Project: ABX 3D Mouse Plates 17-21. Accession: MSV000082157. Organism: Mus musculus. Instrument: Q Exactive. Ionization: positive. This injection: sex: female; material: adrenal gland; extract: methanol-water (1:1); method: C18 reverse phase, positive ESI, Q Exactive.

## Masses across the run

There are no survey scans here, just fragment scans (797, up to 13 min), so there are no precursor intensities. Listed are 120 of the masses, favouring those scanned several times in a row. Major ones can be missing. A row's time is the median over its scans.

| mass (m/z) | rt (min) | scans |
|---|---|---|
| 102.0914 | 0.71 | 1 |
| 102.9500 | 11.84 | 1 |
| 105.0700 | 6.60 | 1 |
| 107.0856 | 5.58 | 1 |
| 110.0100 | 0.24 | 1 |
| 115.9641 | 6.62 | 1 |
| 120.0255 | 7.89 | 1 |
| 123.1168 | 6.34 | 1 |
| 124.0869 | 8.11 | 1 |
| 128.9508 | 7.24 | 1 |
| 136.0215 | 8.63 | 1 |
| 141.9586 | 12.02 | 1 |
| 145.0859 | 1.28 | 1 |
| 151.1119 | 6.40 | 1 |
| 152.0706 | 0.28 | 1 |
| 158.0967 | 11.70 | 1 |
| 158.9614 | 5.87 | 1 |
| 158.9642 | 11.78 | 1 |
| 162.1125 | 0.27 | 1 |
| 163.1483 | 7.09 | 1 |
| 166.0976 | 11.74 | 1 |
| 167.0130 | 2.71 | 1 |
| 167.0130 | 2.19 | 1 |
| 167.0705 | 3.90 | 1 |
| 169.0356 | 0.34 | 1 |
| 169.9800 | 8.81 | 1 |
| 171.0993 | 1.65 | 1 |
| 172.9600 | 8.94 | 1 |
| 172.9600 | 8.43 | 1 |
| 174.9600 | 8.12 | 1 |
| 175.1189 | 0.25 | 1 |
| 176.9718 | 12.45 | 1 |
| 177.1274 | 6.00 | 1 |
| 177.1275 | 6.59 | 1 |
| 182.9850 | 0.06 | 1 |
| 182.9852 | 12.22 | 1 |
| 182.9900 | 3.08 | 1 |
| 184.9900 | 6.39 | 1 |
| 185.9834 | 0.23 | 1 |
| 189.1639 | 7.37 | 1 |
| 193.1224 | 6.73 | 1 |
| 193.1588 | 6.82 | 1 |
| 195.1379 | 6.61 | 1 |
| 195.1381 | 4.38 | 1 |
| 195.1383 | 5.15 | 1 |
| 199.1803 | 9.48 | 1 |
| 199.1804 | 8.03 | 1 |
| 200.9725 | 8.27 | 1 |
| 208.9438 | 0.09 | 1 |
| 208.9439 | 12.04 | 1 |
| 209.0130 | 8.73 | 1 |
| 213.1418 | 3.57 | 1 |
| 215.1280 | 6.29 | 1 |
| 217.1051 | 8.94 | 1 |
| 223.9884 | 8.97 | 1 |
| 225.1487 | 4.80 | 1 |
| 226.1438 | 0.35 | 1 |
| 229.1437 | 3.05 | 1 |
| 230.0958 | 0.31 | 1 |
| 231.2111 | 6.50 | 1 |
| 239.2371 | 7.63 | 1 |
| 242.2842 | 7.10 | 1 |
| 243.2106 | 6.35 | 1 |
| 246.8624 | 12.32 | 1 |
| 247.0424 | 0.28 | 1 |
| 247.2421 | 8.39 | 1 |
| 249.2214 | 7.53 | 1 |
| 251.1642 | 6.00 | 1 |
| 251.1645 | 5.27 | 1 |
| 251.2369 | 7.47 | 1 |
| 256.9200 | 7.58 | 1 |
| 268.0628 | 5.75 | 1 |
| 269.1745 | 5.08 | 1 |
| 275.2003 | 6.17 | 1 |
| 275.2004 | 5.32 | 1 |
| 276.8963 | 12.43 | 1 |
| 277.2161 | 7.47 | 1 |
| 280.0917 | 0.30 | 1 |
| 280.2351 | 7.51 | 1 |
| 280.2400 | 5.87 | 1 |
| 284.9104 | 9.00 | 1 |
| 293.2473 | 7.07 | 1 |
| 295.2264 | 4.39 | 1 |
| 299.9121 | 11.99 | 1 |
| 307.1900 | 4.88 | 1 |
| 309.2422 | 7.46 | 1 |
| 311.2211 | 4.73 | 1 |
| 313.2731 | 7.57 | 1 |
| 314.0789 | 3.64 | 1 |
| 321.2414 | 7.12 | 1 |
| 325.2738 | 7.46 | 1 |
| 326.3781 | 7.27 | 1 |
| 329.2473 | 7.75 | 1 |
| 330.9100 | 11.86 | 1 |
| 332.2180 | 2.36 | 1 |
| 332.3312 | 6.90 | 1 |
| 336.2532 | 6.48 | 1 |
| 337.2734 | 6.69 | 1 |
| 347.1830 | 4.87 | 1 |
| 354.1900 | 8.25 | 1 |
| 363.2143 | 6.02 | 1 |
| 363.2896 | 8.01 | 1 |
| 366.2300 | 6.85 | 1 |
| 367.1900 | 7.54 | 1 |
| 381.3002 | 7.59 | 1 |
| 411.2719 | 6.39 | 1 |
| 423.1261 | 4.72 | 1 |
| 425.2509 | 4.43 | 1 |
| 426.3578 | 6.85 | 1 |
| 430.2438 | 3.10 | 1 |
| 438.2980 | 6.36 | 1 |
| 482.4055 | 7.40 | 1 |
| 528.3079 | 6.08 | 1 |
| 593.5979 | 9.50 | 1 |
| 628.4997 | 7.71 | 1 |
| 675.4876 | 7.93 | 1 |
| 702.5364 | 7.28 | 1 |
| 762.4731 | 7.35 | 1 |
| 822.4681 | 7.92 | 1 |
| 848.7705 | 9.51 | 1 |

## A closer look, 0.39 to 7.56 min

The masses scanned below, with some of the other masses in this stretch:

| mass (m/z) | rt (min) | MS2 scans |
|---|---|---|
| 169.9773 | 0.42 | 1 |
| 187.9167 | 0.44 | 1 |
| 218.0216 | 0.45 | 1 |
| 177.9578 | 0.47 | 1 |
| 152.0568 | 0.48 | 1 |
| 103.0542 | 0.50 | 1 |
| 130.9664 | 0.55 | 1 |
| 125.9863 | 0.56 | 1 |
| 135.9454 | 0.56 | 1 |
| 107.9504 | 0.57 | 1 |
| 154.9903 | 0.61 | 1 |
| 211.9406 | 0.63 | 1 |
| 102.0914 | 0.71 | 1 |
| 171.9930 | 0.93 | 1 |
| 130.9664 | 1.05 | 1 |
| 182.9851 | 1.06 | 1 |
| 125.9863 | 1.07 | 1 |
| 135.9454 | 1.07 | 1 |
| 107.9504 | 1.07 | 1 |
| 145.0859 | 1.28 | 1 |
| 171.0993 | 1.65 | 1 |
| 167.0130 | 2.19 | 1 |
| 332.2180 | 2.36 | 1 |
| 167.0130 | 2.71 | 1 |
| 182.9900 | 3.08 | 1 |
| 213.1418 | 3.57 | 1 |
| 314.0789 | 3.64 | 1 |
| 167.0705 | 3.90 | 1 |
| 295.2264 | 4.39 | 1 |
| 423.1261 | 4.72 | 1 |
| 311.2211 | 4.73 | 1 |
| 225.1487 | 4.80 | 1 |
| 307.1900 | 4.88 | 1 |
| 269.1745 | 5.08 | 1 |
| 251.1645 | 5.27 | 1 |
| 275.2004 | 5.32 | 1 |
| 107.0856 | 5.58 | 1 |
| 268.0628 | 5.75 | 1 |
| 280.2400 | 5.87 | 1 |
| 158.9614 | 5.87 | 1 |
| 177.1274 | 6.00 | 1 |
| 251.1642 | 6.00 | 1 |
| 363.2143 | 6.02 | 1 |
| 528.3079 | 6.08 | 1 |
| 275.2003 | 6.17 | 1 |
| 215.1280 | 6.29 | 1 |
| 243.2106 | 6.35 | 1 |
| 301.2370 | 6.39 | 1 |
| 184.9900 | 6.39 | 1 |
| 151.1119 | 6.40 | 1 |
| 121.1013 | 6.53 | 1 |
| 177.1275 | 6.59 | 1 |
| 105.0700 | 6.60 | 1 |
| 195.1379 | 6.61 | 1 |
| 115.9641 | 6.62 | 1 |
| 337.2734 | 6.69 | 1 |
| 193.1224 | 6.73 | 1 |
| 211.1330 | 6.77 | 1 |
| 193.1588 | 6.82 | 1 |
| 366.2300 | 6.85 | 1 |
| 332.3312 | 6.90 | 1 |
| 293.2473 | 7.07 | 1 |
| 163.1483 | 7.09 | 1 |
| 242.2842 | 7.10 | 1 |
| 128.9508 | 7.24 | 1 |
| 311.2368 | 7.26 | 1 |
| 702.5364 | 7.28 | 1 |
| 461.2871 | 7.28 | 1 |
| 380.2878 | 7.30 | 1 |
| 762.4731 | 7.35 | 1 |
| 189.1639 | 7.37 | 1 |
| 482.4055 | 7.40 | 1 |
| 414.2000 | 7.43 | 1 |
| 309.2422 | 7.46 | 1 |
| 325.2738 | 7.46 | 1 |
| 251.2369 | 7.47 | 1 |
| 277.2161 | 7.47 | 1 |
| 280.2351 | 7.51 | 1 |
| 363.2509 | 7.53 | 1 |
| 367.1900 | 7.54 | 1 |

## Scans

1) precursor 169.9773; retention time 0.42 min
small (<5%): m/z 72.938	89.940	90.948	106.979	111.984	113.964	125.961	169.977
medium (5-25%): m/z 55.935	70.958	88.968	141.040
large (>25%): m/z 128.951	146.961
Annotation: Reads as inorganic or metal-containing ion. (p = 0.80)

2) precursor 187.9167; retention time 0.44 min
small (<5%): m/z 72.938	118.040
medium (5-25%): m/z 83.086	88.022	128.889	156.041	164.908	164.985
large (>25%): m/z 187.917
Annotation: Reads as inorganic or metal-containing ion. This scan alone may not settle the call. (p = 0.78)

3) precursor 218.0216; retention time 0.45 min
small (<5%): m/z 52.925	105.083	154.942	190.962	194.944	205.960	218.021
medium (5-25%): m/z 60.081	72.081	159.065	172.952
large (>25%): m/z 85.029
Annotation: Fragments with one fitting formula: 85.029 C4H5O2+.

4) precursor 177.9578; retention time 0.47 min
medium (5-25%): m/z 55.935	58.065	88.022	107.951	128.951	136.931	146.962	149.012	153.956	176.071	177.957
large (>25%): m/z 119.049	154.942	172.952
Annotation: Reads as inorganic or metal-containing ion. (p = 0.80)

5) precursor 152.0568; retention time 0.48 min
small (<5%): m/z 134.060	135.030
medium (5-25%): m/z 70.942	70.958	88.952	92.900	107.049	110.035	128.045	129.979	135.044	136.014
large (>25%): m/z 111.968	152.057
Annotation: Reads as inorganic or metal-containing ion. (p = 0.80)

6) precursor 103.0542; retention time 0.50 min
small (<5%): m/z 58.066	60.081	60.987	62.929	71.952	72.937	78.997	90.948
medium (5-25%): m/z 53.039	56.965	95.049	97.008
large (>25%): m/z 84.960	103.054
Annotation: Ion formula C8H7+; adduct and structure open. This ion alone may not settle the call.

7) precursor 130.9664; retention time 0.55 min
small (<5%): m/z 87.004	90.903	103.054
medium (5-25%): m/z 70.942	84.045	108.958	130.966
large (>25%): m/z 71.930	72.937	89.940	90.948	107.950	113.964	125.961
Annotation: Reads as inorganic or metal-containing ion. (p = 0.80)

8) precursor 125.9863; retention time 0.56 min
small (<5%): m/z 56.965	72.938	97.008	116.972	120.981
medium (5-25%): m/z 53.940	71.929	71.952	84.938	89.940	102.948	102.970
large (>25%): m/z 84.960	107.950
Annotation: Reads as inorganic or metal-containing ion. (p = 0.80)

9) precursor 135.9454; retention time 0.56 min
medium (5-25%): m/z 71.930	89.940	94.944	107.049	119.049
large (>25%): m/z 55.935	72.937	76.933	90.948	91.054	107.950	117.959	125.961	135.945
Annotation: Reads as inorganic or metal-containing ion. (p = 0.80)

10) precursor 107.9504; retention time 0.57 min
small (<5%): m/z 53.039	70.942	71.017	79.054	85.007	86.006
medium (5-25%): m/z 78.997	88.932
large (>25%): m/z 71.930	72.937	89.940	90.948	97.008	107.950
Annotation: Reads as inorganic or metal-containing ion. (p = 0.80)

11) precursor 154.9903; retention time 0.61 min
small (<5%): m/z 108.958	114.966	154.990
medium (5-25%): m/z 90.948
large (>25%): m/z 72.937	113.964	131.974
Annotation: Reads as inorganic or metal-containing ion. (p = 0.80)

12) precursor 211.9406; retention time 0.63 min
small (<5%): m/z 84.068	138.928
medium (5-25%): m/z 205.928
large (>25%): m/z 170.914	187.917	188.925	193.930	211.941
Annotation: Reads as inorganic or metal-containing ion. (p = 0.80)

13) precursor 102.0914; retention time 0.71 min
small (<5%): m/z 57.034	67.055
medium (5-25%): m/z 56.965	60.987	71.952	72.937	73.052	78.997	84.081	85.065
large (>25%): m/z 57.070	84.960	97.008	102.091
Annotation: Ion formula C5H12NO+; adduct and structure open.

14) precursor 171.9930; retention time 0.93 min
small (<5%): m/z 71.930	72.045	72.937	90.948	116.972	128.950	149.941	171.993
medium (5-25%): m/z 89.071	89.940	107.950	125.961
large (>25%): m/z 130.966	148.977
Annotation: Reads as inorganic or metal-containing ion. (p = 0.80)

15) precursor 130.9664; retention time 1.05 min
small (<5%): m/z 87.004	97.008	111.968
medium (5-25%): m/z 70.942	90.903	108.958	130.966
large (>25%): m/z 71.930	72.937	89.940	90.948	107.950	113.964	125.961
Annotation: Reads as inorganic or metal-containing ion. (p = 0.80)

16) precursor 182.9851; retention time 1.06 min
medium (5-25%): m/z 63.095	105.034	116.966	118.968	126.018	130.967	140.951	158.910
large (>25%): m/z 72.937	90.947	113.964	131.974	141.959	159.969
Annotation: Reads as inorganic or metal-containing ion. (p = 0.80)

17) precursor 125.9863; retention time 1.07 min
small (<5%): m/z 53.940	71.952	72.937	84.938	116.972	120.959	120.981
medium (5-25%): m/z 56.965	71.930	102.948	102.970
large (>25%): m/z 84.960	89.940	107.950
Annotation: Reads as inorganic or metal-containing ion. (p = 0.80)

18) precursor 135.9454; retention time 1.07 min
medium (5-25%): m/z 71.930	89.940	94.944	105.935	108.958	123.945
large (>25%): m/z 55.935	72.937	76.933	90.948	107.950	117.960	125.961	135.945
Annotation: Reads as inorganic or metal-containing ion. (p = 0.80)

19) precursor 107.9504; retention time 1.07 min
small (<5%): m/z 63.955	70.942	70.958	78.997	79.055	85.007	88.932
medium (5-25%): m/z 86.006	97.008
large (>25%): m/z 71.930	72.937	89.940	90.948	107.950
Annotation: Reads as inorganic or metal-containing ion. (p = 0.80)

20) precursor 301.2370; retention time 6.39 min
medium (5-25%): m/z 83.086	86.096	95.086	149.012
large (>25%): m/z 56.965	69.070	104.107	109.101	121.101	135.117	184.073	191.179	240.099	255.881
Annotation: Fragments with one fitting formula: 109.101 C8H13+, 95.086 C7H11+, 86.096 C5H12N+, 83.086 C6H11+, 69.070 C5H9+.

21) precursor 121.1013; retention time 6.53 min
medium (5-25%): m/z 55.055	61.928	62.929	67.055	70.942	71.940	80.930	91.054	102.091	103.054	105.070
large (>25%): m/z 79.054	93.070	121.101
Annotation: Ion formula C9H13+; adduct and structure open. This scan alone may not settle the call. (p = 0.98).
Fragment ions: m/z 55.055 C4H7+ (loss of C5H6) | m/z 67.055 C5H7+ (loss of C4H6) | m/z 79.054 C6H7+ (loss of C3H6) | m/z 91.054 C7H7+ (loss of C2H6) | m/z 93.070 C7H9+ (loss of C2H4) | m/z 105.070 C8H9+ (loss of CH4) | m/z 121.101 precursor

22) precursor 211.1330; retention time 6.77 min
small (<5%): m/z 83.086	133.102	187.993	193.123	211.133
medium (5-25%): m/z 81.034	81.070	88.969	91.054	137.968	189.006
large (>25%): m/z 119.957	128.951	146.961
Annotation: Likely formula C12H18O3 ([M+H]+, ion C12H19O3+). Much of the strong signal is not assigned to this ion.

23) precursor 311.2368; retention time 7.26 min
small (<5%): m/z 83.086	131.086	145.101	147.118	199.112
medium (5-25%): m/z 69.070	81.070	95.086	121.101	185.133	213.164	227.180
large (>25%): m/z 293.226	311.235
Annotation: Mass differences fit H2O to 293.226. Fragments with one fitting formula: 145.101 C11H13+, 121.101 C9H13+, 95.086 C7H11+, 83.086 C6H11+, 81.070 C6H9+.

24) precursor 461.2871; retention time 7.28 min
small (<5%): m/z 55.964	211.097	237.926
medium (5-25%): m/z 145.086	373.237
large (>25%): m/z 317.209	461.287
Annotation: Tentative composition C25H42NaO6+.
Fragment ions: m/z 145.086 C7H13O3+ | m/z 211.097 C11H15O4+ | m/z 317.209 C18H30NaO3+ (loss of C7H12O3) | m/z 373.237 C23H33O4+ | m/z 461.287 precursor

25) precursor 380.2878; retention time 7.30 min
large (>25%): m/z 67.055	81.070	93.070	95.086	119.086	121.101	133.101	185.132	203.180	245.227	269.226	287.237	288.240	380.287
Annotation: A weak lead: MG 20:4, C23H38O4, [M+H]+. What was isolated is the M+1 isotope of that ion. (p = 0.80)

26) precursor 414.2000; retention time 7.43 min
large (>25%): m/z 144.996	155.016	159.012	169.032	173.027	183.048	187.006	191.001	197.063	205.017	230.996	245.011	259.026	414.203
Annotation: Reads as calcium adduct ion (CaC15H36NO9+). (p = 0.60)

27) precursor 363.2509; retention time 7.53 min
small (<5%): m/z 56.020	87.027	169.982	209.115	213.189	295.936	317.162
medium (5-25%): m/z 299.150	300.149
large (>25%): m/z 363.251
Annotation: Tentative composition C20H36NaO4+. This scan alone may not settle the call.

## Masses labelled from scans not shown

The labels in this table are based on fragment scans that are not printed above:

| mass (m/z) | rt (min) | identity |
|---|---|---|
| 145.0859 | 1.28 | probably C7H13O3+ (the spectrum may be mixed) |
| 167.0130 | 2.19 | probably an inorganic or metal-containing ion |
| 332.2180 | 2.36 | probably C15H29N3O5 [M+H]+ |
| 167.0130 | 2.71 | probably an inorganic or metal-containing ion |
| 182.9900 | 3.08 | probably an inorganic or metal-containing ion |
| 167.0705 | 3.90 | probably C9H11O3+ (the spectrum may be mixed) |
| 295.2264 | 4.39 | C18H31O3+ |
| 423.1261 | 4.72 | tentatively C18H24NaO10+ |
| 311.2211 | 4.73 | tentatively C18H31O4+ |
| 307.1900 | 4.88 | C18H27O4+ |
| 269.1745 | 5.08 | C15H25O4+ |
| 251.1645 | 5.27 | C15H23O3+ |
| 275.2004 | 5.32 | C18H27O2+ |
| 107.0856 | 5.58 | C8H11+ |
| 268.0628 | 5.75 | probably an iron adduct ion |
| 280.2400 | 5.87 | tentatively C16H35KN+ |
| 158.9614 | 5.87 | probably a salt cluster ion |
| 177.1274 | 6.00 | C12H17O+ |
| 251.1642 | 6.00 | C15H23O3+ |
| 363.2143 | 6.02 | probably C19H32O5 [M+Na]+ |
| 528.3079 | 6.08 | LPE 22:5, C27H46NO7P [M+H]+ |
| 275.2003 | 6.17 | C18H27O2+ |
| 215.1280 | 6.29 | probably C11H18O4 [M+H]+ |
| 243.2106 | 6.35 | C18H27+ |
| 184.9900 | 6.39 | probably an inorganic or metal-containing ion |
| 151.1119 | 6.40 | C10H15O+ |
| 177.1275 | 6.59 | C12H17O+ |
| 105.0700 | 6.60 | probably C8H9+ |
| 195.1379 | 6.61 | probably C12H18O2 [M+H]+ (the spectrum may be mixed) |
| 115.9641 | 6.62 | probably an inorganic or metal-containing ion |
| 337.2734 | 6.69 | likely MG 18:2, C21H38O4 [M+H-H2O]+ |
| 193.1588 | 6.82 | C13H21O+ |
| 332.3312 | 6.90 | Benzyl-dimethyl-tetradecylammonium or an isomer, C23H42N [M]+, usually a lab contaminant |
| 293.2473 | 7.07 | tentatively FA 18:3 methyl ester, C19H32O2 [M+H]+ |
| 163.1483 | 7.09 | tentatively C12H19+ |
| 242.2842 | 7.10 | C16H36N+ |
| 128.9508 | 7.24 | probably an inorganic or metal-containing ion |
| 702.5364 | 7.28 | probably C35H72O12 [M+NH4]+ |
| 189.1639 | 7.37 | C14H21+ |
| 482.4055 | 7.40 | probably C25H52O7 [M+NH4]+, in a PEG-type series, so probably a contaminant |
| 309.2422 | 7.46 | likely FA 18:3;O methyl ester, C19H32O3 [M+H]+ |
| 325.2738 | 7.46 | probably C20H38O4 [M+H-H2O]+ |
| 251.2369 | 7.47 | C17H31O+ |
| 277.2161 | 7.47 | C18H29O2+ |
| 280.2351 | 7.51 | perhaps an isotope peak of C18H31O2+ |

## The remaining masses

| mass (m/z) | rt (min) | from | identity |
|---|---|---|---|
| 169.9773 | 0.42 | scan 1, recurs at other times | probably an inorganic or metal-containing ion (perhaps background, or a peak's tail) |
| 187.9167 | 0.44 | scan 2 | probably an inorganic or metal-containing ion |
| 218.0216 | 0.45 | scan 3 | not assigned |
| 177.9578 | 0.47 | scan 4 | probably an inorganic or metal-containing ion |
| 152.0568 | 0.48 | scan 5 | probably an inorganic or metal-containing ion |
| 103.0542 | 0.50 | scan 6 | probably C8H7+ |
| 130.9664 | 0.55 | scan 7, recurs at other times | probably an inorganic or metal-containing ion (perhaps background, or a peak's tail) |
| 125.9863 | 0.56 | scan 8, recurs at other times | probably an inorganic or metal-containing ion (perhaps background, or a peak's tail) |
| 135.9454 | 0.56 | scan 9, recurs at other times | probably an inorganic or metal-containing ion (perhaps background, or a peak's tail) |
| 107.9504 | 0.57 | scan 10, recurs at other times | probably an inorganic or metal-containing ion (perhaps background, or a peak's tail) |
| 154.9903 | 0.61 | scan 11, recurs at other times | probably an inorganic or metal-containing ion (perhaps background, or a peak's tail) |
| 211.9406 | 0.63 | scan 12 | probably an inorganic or metal-containing ion |
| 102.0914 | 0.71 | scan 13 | probably C5H12NO+ |
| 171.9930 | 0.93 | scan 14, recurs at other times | probably an inorganic or metal-containing ion (perhaps background, or a peak's tail) |
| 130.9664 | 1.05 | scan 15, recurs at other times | probably an inorganic or metal-containing ion (perhaps background, or a peak's tail) |
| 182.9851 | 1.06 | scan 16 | probably an inorganic or metal-containing ion |
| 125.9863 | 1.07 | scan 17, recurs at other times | probably an inorganic or metal-containing ion (perhaps background, or a peak's tail) |
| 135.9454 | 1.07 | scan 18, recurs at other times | probably an inorganic or metal-containing ion (perhaps background, or a peak's tail) |
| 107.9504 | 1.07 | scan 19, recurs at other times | probably an inorganic or metal-containing ion (perhaps background, or a peak's tail) |
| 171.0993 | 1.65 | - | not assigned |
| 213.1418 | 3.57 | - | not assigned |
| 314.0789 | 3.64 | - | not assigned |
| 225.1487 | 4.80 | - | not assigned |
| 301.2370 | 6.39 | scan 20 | not assigned |
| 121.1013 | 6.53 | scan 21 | probably C9H13+ |
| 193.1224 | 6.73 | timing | probably [M+H-H2O]+ of the molecule that gives 211.1330 (C12H18O3) |
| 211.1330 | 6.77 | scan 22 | probably C12H18O3 [M+H]+ (the spectrum may be mixed) |
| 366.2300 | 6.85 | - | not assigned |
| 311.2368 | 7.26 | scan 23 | not assigned |
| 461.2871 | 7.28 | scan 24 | tentatively C25H42NaO6+ |
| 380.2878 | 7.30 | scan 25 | perhaps an isotope peak of C23H39O4+ |
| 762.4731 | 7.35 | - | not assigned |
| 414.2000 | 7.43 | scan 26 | probably a calcium adduct ion |
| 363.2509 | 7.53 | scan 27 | tentatively C20H36NaO4+ |
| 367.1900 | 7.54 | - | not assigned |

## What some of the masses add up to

- At 6.77 min, 2 masses probably come from one molecule, C12H18O3: 211.1330 [M+H]+ and 193.1224 [M+H-H2O]+.